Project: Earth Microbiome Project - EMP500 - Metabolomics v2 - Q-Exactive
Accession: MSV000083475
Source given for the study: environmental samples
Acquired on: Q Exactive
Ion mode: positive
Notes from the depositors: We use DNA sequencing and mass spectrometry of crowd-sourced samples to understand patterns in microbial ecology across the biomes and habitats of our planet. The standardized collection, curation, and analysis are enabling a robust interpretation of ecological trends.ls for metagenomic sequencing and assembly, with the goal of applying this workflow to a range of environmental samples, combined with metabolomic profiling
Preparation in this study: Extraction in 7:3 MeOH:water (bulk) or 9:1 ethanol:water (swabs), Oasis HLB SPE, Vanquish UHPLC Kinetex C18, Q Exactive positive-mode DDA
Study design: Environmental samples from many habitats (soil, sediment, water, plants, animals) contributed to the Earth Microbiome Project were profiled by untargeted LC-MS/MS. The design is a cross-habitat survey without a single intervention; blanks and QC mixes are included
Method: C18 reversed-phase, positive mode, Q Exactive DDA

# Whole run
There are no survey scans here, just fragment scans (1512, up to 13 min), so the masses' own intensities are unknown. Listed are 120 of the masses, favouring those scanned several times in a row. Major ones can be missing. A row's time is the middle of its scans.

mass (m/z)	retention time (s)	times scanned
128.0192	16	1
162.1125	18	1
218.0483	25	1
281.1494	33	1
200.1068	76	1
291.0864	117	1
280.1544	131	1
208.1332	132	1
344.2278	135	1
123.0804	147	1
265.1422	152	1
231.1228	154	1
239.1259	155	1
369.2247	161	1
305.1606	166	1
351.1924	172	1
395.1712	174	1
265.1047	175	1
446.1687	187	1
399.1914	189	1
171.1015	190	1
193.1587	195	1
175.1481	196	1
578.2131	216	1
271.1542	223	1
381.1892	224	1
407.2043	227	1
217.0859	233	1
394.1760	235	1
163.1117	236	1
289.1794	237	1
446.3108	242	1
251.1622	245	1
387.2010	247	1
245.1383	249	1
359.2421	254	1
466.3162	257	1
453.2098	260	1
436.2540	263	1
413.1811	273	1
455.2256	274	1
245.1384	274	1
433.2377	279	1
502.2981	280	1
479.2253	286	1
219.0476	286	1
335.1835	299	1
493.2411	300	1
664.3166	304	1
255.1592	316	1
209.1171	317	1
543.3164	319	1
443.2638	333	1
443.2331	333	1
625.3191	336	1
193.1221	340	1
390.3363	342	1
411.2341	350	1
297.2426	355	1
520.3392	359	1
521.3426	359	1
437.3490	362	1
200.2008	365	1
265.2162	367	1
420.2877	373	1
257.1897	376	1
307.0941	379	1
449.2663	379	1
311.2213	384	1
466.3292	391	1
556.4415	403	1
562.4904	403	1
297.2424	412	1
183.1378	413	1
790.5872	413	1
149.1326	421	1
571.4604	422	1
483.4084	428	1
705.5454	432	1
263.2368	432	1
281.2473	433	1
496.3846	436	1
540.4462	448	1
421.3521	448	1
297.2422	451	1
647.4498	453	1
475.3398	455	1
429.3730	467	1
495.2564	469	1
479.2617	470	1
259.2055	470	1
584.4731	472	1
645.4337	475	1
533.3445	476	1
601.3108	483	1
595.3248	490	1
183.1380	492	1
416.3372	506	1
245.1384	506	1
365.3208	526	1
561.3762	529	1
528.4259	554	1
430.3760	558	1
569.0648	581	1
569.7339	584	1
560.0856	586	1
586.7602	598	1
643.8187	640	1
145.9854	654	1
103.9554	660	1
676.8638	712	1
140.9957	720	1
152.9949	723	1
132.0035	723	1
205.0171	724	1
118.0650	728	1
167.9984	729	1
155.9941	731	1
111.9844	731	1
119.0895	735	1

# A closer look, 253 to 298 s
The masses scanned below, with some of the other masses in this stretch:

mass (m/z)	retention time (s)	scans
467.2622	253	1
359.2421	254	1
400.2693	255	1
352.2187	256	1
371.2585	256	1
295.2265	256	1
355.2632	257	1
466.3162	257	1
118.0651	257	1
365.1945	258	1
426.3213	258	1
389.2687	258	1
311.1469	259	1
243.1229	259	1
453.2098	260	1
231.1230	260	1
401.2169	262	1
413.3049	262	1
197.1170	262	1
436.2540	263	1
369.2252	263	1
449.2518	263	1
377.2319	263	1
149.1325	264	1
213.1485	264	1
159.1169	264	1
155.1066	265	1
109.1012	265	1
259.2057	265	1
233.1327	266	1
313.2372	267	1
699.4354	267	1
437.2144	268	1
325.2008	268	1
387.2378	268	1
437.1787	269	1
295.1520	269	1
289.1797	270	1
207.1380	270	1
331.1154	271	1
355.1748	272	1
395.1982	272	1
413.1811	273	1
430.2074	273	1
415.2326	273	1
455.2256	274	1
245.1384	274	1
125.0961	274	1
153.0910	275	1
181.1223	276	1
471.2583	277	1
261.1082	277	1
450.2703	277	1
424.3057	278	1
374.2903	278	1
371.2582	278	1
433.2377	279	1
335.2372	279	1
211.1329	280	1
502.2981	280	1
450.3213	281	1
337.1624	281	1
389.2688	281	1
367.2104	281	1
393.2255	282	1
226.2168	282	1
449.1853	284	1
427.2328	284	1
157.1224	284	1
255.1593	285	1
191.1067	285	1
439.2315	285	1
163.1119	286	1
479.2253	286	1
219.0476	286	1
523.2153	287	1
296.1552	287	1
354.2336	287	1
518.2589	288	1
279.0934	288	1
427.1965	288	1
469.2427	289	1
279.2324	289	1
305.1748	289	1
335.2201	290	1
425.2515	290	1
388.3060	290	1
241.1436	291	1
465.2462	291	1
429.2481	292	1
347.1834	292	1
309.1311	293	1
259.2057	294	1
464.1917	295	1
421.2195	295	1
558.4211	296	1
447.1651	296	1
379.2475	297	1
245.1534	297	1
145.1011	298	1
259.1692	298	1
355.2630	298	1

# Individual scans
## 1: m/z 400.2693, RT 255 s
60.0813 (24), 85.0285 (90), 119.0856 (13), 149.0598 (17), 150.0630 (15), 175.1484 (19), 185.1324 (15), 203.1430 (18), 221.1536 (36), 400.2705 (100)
Level 3: CAR 14:2;O2 | C21H37NO6 | [M+H]+.
Annotated peaks:
- 60.0813: C3H10N+
- 85.0285: C4H5O2+
- 119.0856: C9H11+
- 149.0598: C9H9O2+
- 175.1484: C13H19+
- 185.1324: C14H17+
- 203.1430: C14H19O+
- 221.1536: C14H21O2+ (C7H17NO4 lost)
- 400.2705: C21H38NO6+ (precursor)

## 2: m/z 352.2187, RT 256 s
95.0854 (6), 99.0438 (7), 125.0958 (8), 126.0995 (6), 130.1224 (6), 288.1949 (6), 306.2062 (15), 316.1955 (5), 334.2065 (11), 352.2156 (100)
Small ions: 130.1224 C7H16NO+, 125.0958 C8H13O+, 99.0438 C5H7O2+, 95.0854 C7H11+.

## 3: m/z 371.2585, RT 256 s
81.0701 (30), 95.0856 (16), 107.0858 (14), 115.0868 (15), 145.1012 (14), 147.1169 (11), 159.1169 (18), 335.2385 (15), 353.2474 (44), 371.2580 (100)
Precursor loses H2O to 353.2474, 2 H2O to 335.2385. Small ions: 159.1169 C12H15+, 147.1169 C11H15+, 145.1012 C11H13+, 115.0868 C5H11N2O+, 107.0858 C8H11+, 95.0856 C7H11+, 81.0701 C6H9+.

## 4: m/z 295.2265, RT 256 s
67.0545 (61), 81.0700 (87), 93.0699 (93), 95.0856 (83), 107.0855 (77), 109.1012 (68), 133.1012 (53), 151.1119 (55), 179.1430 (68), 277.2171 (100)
Tentative: FA 18:3;O (C18H30O3, [M+H]+). Class: fatty acid.
Annotated peaks:
- 67.0545: C5H7+
- 81.0700: C6H9+
- 93.0699: C7H9+
- 95.0856: C7H11+
- 107.0855: C8H11+ (C10H20O3 lost)
- 109.1012: C8H13+ (C10H18O3 lost)
- 133.1012: C10H13+ (C8H18O3 lost)
- 151.1119: C10H15O+ (C8H16O2 lost)
- 179.1430: C12H19O+ (C6H12O2 lost)
- 277.2171: C18H29O2+ (H2O lost)

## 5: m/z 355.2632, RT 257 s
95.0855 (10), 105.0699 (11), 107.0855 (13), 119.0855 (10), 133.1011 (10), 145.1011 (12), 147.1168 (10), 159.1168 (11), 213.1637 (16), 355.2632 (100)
Composition C24H35O2+; not identified further. Confidence 1.00. Likely class: Steroids and steroid derivatives.
Annotated peaks:
- 95.0855: C7H11+
- 105.0699: C8H9+
- 107.0855: C8H11+
- 119.0855: C9H11+
- 133.1011: C10H13+
- 145.1011: C11H13+
- 147.1168: C11H15+
- 159.1168: C12H15+ (C12H20O2 lost)
- 213.1637: C16H21+ (C8H14O2 lost)
- 355.2632: C24H35O2+ (precursor)

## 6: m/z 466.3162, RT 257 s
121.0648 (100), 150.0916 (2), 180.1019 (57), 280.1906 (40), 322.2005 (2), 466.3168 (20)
Tentative composition C26H44NO6+. Confidence 0.51.
Annotated peaks:
- 121.0648: C8H9O+
- 180.1019: C10H14NO2+
- 280.1906: C16H26NO3+ (C10H18O3 lost)
- 466.3168: C26H44NO6+ (precursor)

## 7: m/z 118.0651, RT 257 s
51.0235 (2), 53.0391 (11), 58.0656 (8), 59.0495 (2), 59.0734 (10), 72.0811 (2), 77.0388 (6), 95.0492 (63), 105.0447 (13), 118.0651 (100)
Tentative composition C8H8N+.

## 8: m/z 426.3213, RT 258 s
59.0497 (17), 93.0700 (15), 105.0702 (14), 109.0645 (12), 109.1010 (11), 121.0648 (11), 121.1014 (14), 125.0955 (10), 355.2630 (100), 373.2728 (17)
Likely cholic acid, CC(CCC(=O)O)C1CCC2C3C(O)CC4CC(O)CCC4(C)C3CC(O)C12C or a close isomer (C24H40O5, [M+NH4]+). Confidence 0.82. Likely class: Steroids and steroid derivatives.
Annotated peaks:
- 59.0497: C3H7O+
- 93.0700: C7H9+
- 105.0702: C8H9+
- 109.0645: C7H9O+
- 109.1010: C8H13+
- 121.0648: C8H9O+
- 121.1014: C9H13+
- 125.0955: C8H13O+
- 355.2630: C24H35O2+
- 373.2728: C24H37O3+ (2 H2O + NH3 lost)
Candidates for C24H40O5 [M+NH4]+, with the chance of each:
- cholic acid, CC(CCC(=O)O)C1CCC2C3C(O)CC4CC(O)CCC4(C)C3CC(O)C12C: 26%
- 1beta,3alpha,7alpha-Trihydroxy-5beta-cholan-24-oic Acid, CC(CCC(=O)O)C1CCC2C3C(O)CC4CC(O)CC(O)C4(C)C3CCC12C: 8%
- avicholic acid, CC(CCC(=O)O)C1C(O)CC2C3C(O)CC4CC(O)CCC4(C)C3CCC21C: 7%
- CC(CCC(=O)O)C1CCC2C3C(O)CC4CC(O)CCC4(C)C3C(O)CC12C: 7%
- CC(CCC(=O)O)C1C(O)CC2C3C(O)CC4CCCCC4(C)C3CC(O)C21C: 7%
- not listed: 45%

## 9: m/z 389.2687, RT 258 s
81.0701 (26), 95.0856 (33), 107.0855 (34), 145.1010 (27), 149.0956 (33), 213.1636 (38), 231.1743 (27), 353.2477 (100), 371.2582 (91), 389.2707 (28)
Composition C24H37O4+; not identified further. Confidence 1.00. Likely class: Steroids and steroid derivatives.
Annotated peaks:
- 81.0701: C6H9+
- 95.0856: C7H11+
- 107.0855: C8H11+
- 145.1010: C11H13+
- 149.0956: C10H13O+
- 213.1636: C16H21+ (C8H16O4 lost)
- 231.1743: C16H23O+ (C8H14O3 lost)
- 353.2477: C24H33O2+ (2 H2O lost)
- 371.2582: C24H35O3+ (H2O lost)
- 389.2707: C24H37O4+ (precursor)
Candidates, with the chance of each:
- 3,12-Diketocholanic acid, CC(CCC(=O)O)C1CCC2C3CCC4CC(=O)CCC4(C)C3CC(=O)C12C as [M+H]+: 16%
- CC(CCC(=O)O)C1CCC2C3CCC4CC(O)CC(=O)C4(C)C3CC(O)C12C as [M+H-H2O]+: 9%
- 3,6-Diketocholanic acid, CC(CCC(=O)O)C1CCC2C3CC(=O)C4CC(=O)CCC4(C)C3CCC12C as [M+H]+: 4%
- 6beta,12alpha-Dihydroxy-3-oxo-5beta-cholan-24-oic Acid, CC(CCC(=O)O)C1CCC2C3CC(O)C4CC(=O)CCC4(C)C3CC(O)C12C as [M+H-H2O]+: 4%
- not listed: 67%

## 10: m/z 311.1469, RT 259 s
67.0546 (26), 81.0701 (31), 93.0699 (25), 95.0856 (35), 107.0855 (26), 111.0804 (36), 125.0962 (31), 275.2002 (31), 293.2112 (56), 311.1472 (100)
Tentative composition C14H24NaO6+. Confidence 0.50.
Annotated peaks:
- 67.0546: C5H7+
- 81.0701: C6H9+
- 93.0699: C7H9+
- 95.0856: C7H11+
- 107.0855: C8H11+
- 111.0804: C7H11O+
- 125.0962: C8H13O+ (C6H11NaO5 lost)
- 311.1472: C14H24NaO6+ (precursor)

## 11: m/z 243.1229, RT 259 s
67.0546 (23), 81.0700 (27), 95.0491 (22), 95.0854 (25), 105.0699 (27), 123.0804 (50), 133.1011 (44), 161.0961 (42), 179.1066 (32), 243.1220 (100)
Composition C12H19O5+; not identified further. Confidence 1.00.
Annotated peaks:
- 67.0546: C5H7+ (C7H12O5 lost)
- 81.0700: C6H9+ (C6H10O5 lost)
- 95.0491: C6H7O+ (C6H12O4 lost)
- 95.0854: C7H11+ (C5H8O5 lost)
- 105.0699: C8H9+ (C4H10O5 lost)
- 123.0804: C8H11O+ (C4H8O4 lost)
- 133.1011: C10H13+ (C2H6O5 lost)
- 161.0961: C11H13O+
- 179.1066: C11H15O2+ (CH2O2 + H2O lost)
- 243.1220: C12H19O5+ (precursor)

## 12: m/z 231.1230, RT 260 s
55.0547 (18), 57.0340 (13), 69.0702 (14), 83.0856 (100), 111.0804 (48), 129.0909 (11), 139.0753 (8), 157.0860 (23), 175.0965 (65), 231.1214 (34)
Composition C11H19O5+; not identified further. Confidence 0.99.
Annotated peaks:
- 55.0547: C4H7+ (C7H12O5 lost)
- 57.0340: C3H5O+ (C8H14O4 lost)
- 69.0702: C5H9+ (C6H10O5 lost)
- 83.0856: C6H11+ (C5H8O5 lost)
- 111.0804: C7H11O+ (C4H8O4 lost)
- 129.0909: C7H13O2+ (C4H6O3 lost)
- 139.0753: C8H11O2+ (C3H8O3 lost)
- 157.0860: C8H13O3+ (C3H6O2 lost)
- 175.0965: C8H15O4+ (C3H4O lost)
- 231.1214: C11H19O5+ (precursor)

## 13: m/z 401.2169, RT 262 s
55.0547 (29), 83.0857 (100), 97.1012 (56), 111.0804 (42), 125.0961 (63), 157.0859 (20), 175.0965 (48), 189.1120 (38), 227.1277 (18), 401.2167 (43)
Tentative composition C20H33O8+. Confidence 0.70.
Annotated peaks:
- 55.0547: C4H7+
- 83.0857: C6H11+
- 97.1012: C7H13+
- 111.0804: C7H11O+
- 125.0961: C8H13O+
- 157.0859: C8H13O3+
- 175.0965: C8H15O4+
- 189.1120: C9H17O4+
- 227.1277: C12H19O4+ (C8H14O4 lost)
- 401.2167: C20H33O8+ (precursor)

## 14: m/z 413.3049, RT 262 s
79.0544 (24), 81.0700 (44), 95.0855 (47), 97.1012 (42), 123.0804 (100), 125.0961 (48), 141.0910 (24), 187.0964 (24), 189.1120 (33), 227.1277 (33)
Level 4: C27H41O3+.
Annotated peaks:
- 79.0544: C6H7+
- 81.0700: C6H9+
- 95.0855: C7H11+
- 97.1012: C7H13+
- 123.0804: C8H11O+
- 125.0961: C8H13O+
- 141.0910: C8H13O2+

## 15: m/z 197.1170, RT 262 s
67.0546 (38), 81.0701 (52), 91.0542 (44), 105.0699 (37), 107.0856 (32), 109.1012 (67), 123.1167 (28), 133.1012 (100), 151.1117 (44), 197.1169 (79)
Composition C11H17O3+; not identified further. Confidence 1.00.
Annotated peaks:
- 67.0546: C5H7+ (C6H10O3 lost)
- 81.0701: C6H9+ (C5H8O3 lost)
- 91.0542: C7H7+ (C4H10O3 lost)
- 105.0699: C8H9+ (C3H8O3 lost)
- 107.0856: C8H11+ (C3H6O3 lost)
- 109.1012: C8H13+ (C3H4O3 lost)
- 123.1167: C9H15+ (C2H2O3 lost)
- 133.1012: C10H13+ (CH2O2 + H2O lost)
- 151.1117: C10H15O+ (CH2O2 lost)
- 197.1169: C11H17O3+ (precursor)

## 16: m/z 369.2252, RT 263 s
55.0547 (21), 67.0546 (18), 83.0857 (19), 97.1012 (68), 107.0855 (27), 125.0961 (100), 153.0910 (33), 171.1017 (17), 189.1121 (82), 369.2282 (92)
Small ions: 171.1017 C9H15O3+, 153.0910 C9H13O2+, 125.0961 C8H13O+, 107.0855 C8H11+, 97.1012 C7H13+, 83.0857 C6H11+, 67.0546 C5H7+, 55.0547 C4H7+.

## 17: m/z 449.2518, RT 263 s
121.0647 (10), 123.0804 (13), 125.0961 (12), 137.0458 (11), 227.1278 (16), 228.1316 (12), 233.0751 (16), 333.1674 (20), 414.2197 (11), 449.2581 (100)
Small ions: 137.0458 C5H5N4O+, 125.0961 C8H13O+, 123.0804 C8H11O+, 121.0647 C8H9O+.

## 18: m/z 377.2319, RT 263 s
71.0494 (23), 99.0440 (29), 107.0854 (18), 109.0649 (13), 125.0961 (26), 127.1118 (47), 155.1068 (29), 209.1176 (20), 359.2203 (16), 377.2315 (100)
Tentative composition C22H33O5+. Confidence 0.84.
Annotated peaks:
- 71.0494: C4H7O+
- 99.0440: C5H7O2+
- 107.0854: C8H11+
- 109.0649: C7H9O+
- 125.0961: C8H13O+
- 127.1118: C8H15O+
- 155.1068: C9H15O2+
- 209.1176: C12H17O3+ (C10H16O2 lost)
- 377.2315: C22H33O5+ (precursor)

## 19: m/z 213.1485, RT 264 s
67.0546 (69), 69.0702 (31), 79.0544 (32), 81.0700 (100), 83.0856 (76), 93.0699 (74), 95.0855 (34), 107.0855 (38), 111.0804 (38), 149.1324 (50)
Composition C12H21O3+; not identified further. Confidence 1.00.
Annotated peaks:
- 67.0546: C5H7+ (C7H14O3 lost)
- 69.0702: C5H9+ (C7H12O3 lost)
- 79.0544: C6H7+ (C6H14O3 lost)
- 81.0700: C6H9+ (C6H12O3 lost)
- 83.0856: C6H11+ (C6H10O3 lost)
- 93.0699: C7H9+ (C5H12O3 lost)
- 95.0855: C7H11+ (C5H10O3 lost)
- 107.0855: C8H11+ (C4H10O3 lost)
- 111.0804: C7H11O+ (C5H10O2 lost)
- 149.1324: C11H17+ (CH2O2 + H2O lost)

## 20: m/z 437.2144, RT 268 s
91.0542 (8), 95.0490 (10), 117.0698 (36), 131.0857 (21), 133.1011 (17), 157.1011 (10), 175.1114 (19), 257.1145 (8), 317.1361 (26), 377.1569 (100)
Small ions: 157.1011 C12H13+, 133.1011 C10H13+, 131.0857 C10H11+, 117.0698 C9H9+, 95.0490 C6H7O+, 91.0542 C7H7+. Candidate ion formulas, none certain: C18H38KO9+ 0.11.

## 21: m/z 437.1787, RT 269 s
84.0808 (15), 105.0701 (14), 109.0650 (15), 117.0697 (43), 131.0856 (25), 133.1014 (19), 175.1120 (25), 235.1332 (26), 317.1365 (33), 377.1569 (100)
Precursor loses C2H4O2 to 377.1569. Small ions: 133.1014 C10H13+, 131.0856 C10H11+, 117.0697 C9H9+, 109.0650 C7H9O+, 105.0701 C8H9+, 84.0808 C5H10N+.

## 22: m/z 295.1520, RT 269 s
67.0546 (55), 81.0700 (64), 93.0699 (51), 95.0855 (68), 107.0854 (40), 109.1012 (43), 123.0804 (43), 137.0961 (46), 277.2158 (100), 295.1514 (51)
Tentative composition C14H24NaO5+. Confidence 0.52.
Annotated peaks:
- 67.0546: C5H7+
- 81.0700: C6H9+
- 93.0699: C7H9+
- 95.0855: C7H11+
- 107.0854: C8H11+ (C6H13NaO5 lost)
- 109.1012: C8H13+ (C6H11NaO5 lost)
- 123.0804: C8H11O+ (C6H13NaO4 lost)
- 137.0961: C9H13O+ (C5H11NaO4 lost)
- 295.1514: C14H24NaO5+ (precursor)

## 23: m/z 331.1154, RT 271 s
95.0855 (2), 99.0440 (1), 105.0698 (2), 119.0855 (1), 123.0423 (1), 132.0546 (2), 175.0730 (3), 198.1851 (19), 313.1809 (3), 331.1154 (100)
Tentative composition C16H20NaO6+.

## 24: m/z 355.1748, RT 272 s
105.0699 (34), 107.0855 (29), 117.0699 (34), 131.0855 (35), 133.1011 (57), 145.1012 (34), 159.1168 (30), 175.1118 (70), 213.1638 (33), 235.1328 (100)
Tentative composition C18H27O7+. Confidence 0.70.
Annotated peaks:
- 105.0699: C8H9+
- 107.0855: C8H11+
- 117.0699: C9H9+
- 131.0855: C10H11+
- 133.1011: C10H13+
- 145.1012: C11H13+
- 159.1168: C12H15+ (C6H12O7 lost)
- 175.1118: C12H15O+ (C6H12O6 lost)
- 213.1638: C16H21+ (C2H6O7 lost)
- 235.1328: C14H19O3+ (C4H8O4 lost)

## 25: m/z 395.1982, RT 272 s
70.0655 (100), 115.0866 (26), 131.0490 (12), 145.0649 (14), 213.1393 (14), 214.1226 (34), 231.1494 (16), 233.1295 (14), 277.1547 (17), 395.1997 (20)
Small ions: 115.0866 C5H11N2O+, 70.0655 C4H8N+. Possible markers: 70.0655 (proline immonium).

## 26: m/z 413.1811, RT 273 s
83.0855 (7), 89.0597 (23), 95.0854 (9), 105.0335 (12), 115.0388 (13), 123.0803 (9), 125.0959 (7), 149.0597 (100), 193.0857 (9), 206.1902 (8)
Likely formula C20H28O9 ([M+H]+, ion C20H29O9+). Confidence 0.79. Likely class: Benzene and substituted derivatives.
Annotated peaks:
- 83.0855: C6H11+
- 89.0597: C4H9O2+
- 95.0854: C7H11+
- 105.0335: C7H5O+
- 115.0388: C5H7O3+
- 123.0803: C8H11O+
- 125.0959: C8H13O+
- 149.0597: C9H9O2+
- 193.0857: C11H13O3+

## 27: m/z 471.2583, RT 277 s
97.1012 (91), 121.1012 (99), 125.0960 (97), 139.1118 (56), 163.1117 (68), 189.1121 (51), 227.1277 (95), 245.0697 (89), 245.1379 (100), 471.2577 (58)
Likely formula C24H38O9 ([M+H]+, ion C24H39O9+). Confidence 0.75.
Annotated peaks:
- 97.1012: C7H13+
- 121.1012: C9H13+
- 125.0960: C8H13O+
- 139.1118: C9H15O+
- 163.1117: C11H15O+
- 189.1121: C9H17O4+
- 227.1277: C12H19O4+
- 245.1379: C12H21O5+
- 471.2577: C24H39O9+ (precursor)

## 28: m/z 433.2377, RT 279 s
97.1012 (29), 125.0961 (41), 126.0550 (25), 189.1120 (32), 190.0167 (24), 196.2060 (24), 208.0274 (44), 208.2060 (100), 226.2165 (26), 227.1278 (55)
Small ions: 126.0550 C6H8NO2+, 125.0961 C8H13O+, 97.1012 C7H13+.

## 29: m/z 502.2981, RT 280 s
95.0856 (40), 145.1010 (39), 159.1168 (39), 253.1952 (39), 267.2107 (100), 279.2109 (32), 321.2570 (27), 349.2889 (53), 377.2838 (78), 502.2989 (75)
Candidate ion formulas, none certain: C29H44NO4S+ 0.84. Assuming C29H44NO4S+: fragments: 377.2838 C27H37O+, 349.2889 C26H37+, 321.2570 C24H33+, 279.2109 C21H27+, 267.2107 C20H27+, 253.1952 C19H25+, 159.1168 C12H15+, 145.1010 C11H13+, 95.0856 C7H11+.

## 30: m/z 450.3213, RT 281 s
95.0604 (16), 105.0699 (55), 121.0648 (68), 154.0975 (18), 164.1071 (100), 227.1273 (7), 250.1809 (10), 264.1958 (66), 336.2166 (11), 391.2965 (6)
Small ions: 164.1071 C10H14NO+, 154.0975 C7H12N3O+, 121.0648 C8H9O+, 105.0699 C8H9+, 95.0604 C5H7N2+.

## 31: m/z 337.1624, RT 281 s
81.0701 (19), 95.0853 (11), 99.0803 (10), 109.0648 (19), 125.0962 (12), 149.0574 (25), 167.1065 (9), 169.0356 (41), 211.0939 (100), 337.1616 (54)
Likely formula C16H26O6 ([M+Na]+, ion C16H26NaO6+). Confidence 0.82.
Annotated peaks:
- 81.0701: C6H9+
- 95.0853: C7H11+
- 99.0803: C6H11O+
- 109.0648: C7H9O+
- 125.0962: C8H13O+
- 149.0574: C7H10NaO2+ (C9H16O4 lost)
- 167.1065: C10H15O2+ (C6H11NaO4 lost)
- 211.0939: C9H16NaO4+ (C7H10O2 lost)
- 337.1616: C16H26NaO6+ (precursor)

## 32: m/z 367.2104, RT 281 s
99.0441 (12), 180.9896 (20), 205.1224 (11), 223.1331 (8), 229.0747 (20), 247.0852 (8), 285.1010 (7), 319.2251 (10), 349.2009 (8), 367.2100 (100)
Tentative composition C20H31O6+. A better scan would help confirm this. Confidence 0.86.
Annotated peaks:
- 99.0441: C5H7O2+
- 205.1224: C13H17O2+ (C7H14O4 lost)
- 223.1331: C13H19O3+ (C7H12O3 lost)
- 349.2009: C20H29O5+ (H2O lost)
- 367.2100: C20H31O6+ (precursor)

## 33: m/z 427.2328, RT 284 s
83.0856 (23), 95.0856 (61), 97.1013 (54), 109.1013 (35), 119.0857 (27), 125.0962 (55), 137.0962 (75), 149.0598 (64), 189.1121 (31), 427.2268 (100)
Candidate ion formulas, none certain: C22H35O8+ 0.86. Assuming C22H35O8+: fragments: 189.1121 C9H17O4+, 149.0598 C9H9O2+, 137.0962 C9H13O+, 125.0962 C8H13O+, 119.0857 C9H11+, 109.1013 C8H13+, 97.1013 C7H13+, 95.0856 C7H11+, 83.0856 C6H11+.

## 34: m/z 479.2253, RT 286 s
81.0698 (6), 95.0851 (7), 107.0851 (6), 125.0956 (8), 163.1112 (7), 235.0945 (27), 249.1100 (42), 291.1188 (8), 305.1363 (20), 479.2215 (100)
Small ions: 125.0956 C8H13O+, 107.0851 C8H11+, 95.0851 C7H11+, 81.0698 C6H9+. Candidate ion formulas, none certain: C23H36NaO9+ 0.14.

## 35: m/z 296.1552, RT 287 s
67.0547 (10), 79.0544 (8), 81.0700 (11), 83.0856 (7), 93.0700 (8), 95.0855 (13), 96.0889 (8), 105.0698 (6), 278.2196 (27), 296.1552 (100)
Small ions: 95.0855 C7H11+, 93.0700 C7H9+, 83.0856 C6H11+, 81.0700 C6H9+, 79.0544 C6H7+, 67.0547 C5H7+.

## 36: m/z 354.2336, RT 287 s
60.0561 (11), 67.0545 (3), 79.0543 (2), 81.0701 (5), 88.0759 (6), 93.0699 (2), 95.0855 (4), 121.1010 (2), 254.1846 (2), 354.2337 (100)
Small ions: 121.1010 C9H13+, 95.0855 C7H11+, 93.0699 C7H9+, 88.0759 C4H10NO+, 81.0701 C6H9+, 79.0543 C6H7+, 67.0545 C5H7+.

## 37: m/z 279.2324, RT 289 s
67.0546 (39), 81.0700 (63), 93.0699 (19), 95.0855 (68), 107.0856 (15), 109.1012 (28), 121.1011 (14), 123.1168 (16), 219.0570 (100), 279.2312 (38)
Composition C18H31O2+; not identified further. Confidence 1.00.
Annotated peaks:
- 67.0546: C5H7+
- 81.0700: C6H9+ (C12H22O2 lost)
- 93.0699: C7H9+ (C11H22O2 lost)
- 95.0855: C7H11+ (C11H20O2 lost)
- 107.0856: C8H11+ (C10H20O2 lost)
- 109.1012: C8H13+ (C10H18O2 lost)
- 121.1011: C9H13+ (C9H18O2 lost)
- 123.1168: C9H15+ (C9H16O2 lost)
- 279.2312: C18H31O2+ (precursor)

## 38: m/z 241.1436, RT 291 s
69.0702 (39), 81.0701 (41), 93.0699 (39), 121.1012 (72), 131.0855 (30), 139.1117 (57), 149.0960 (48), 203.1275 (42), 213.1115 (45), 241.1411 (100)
Precursor loses C2H4 to 213.1115. Candidate ion formulas, none certain: C13H21O4+ 0.87. Assuming C13H21O4+: assigned product ions: 213.1115 C11H17O4+, 203.1275 C10H19O4+, 149.0960 C10H13O+, 139.1117 C9H15O+, 131.0855 C10H11+, 121.1012 C9H13+, 93.0699 C7H9+, 81.0701 C6H9+, 69.0702 C5H9+. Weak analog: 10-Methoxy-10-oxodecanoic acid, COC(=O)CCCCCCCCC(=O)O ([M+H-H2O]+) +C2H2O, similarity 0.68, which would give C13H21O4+.

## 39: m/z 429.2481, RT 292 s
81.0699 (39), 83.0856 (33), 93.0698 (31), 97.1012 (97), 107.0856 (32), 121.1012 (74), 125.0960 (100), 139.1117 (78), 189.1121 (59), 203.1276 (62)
Candidate ion formulas, none certain: C22H37O8+ 0.81. Assuming C22H37O8+: fragments: 203.1276 C10H19O4+, 189.1121 C9H17O4+, 139.1117 C9H15O+, 125.0960 C8H13O+, 121.1012 C9H13+, 107.0856 C8H11+, 97.1012 C7H13+, 93.0698 C7H9+, 83.0856 C6H11+, 81.0699 C6H9+.

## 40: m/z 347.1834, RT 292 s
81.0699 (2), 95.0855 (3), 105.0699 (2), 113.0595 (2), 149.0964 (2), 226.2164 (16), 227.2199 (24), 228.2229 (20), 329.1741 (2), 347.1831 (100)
Tentative composition C18H28NaO5+. A better scan would help confirm this.

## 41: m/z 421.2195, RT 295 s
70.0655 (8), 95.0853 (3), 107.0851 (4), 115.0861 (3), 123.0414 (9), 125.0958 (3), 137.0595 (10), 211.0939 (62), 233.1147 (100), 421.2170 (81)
Small ions: 70.0655 C4H8N+. Candidate ion formulas, none certain: C21H34NaO7+ 0.27.

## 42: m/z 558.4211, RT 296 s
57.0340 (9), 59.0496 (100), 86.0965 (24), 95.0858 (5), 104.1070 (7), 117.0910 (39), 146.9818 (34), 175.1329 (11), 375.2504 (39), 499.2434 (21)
Composition C27H60NO10+; not identified further. Confidence 0.96. Likely class: Organooxygen compounds. A better scan would help confirm this.
Annotated peaks:
- 57.0340: C3H5O+
- 59.0496: C3H7O+
- 95.0858: C7H11+
- 117.0910: C6H13O2+
- 175.1329: C9H19O3+

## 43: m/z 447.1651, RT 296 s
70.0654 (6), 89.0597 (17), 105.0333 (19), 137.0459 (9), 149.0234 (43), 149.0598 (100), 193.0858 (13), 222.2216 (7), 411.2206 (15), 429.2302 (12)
Tentative composition C23H27O9+. Confidence 0.70.
Annotated peaks:
- 89.0597: C4H9O2+
- 105.0333: C7H5O+
- 149.0234: C8H5O3+
- 149.0598: C9H9O2+
- 193.0858: C11H13O3+
Candidates for C23H26O9 [M+H]+, with the chance of each:
- O=C(OCCOCCOC(=O)c1ccccc1C(=O)OCCOCCO)c1ccccc1 (in silico): 9%
- O=C(OCCOCCOCCOCCOC(=O)c1ccccc1C(=O)O)c1ccccc1 (in silico): 3%
- not listed: 88%

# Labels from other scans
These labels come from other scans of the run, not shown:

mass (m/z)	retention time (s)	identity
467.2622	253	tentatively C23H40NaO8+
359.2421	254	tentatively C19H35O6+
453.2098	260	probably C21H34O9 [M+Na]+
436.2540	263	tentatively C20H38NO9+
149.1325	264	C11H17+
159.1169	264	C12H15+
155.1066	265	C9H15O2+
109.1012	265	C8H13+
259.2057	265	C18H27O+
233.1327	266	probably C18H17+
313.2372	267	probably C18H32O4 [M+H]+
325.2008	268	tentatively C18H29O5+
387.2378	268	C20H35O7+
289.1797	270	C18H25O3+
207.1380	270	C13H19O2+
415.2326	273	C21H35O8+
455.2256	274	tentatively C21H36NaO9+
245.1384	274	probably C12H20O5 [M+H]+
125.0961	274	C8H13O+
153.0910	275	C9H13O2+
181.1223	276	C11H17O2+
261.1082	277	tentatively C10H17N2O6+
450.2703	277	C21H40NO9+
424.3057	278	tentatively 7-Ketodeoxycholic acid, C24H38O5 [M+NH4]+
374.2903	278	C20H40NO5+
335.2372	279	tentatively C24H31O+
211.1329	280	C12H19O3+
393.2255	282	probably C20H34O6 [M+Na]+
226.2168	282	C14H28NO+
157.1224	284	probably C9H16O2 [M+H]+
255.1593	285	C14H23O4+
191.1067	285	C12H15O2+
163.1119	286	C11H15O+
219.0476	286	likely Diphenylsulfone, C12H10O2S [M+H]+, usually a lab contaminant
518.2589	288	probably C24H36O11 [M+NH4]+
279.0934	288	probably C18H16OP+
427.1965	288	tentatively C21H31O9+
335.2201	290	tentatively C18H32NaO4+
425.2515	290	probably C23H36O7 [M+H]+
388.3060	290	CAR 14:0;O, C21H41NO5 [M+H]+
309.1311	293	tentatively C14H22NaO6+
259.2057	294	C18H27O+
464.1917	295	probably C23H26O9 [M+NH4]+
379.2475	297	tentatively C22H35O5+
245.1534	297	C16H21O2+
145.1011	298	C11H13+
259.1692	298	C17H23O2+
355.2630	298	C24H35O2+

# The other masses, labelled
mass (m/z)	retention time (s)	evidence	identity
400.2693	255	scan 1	CAR 14:2;O2, C21H37NO6 [M+H]+
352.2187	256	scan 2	unknown
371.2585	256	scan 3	unknown
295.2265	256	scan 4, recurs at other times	tentatively FA 18:3;O or an isomer, C18H30O3 [M+H]+ (perhaps background, or a peak's tail)
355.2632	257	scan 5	C24H35O2+
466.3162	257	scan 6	tentatively C26H44NO6+
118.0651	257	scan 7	tentatively C8H8N+
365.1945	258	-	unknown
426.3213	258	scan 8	likely cholic acid or an isomer, C24H40O5 [M+NH4]+
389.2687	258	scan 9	C24H37O4+
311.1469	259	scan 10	tentatively C14H24NaO6+
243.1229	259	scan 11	C12H19O5+
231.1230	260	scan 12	C11H19O5+
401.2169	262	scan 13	tentatively C20H33O8+
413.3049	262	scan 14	C27H41O3+
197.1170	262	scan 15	C11H17O3+
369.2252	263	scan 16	unknown
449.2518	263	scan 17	unknown
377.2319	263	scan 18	tentatively C22H33O5+
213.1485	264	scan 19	C12H21O3+
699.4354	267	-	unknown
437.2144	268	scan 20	unknown
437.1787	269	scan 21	unknown
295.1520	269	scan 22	tentatively C14H24NaO5+
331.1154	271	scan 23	tentatively C16H20NaO6+
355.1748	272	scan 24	tentatively C18H27O7+
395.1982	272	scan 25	unknown
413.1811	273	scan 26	probably C20H28O9 [M+H]+
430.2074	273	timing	probably [M+NH4]+ of the molecule that gives 413.1811 (C20H28O9)
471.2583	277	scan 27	probably C24H38O9 [M+H]+
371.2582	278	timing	probably [M+H-2H2O]+ of the molecule that gives 424.3057 (tentatively 7-Ketodeoxycholic acid)
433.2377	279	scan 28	unknown
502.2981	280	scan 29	unknown
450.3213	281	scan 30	unknown
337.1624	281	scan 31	probably C16H26O6 [M+Na]+
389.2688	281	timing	probably [M+H-H2O]+ of the molecule that gives 424.3057 (tentatively 7-Ketodeoxycholic acid)
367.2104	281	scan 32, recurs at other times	tentatively C20H31O6+ (perhaps background, or a peak's tail)
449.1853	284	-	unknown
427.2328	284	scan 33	unknown
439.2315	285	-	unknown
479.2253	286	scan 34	unknown
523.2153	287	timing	probably [M+Na]+ of the molecule that gives 518.2589 (C24H36O11)
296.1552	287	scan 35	unknown
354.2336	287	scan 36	unknown
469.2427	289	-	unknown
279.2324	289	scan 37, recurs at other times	C18H31O2+ (perhaps background, or a peak's tail)
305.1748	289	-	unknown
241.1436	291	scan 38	unknown
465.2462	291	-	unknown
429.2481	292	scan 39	unknown
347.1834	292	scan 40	tentatively C18H28NaO5+
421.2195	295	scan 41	unknown
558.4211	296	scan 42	probably C27H60NO10+
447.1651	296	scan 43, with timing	probably [M+H]+ of the molecule that gives 464.1917 (C23H26O9)

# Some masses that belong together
- At 273 s, 2 masses probably come from one molecule, C20H28O9: 413.1811 [M+H]+ and 430.2074 [M+NH4]+.
- At 278 s, 3 masses probably come from one molecule, tentatively 7-Ketodeoxycholic acid (C24H38O5): 424.3057 [M+NH4]+, 389.2688 [M+H-H2O]+ and 371.2582 [M+H-2H2O]+.
- At 288 s, 2 masses probably come from one molecule, C24H36O11: 518.2589 [M+NH4]+ and 523.2153 [M+Na]+.
- At 295 s, 2 masses probably come from one molecule, C23H26O9: 464.1917 [M+NH4]+ and 447.1651 [M+H]+.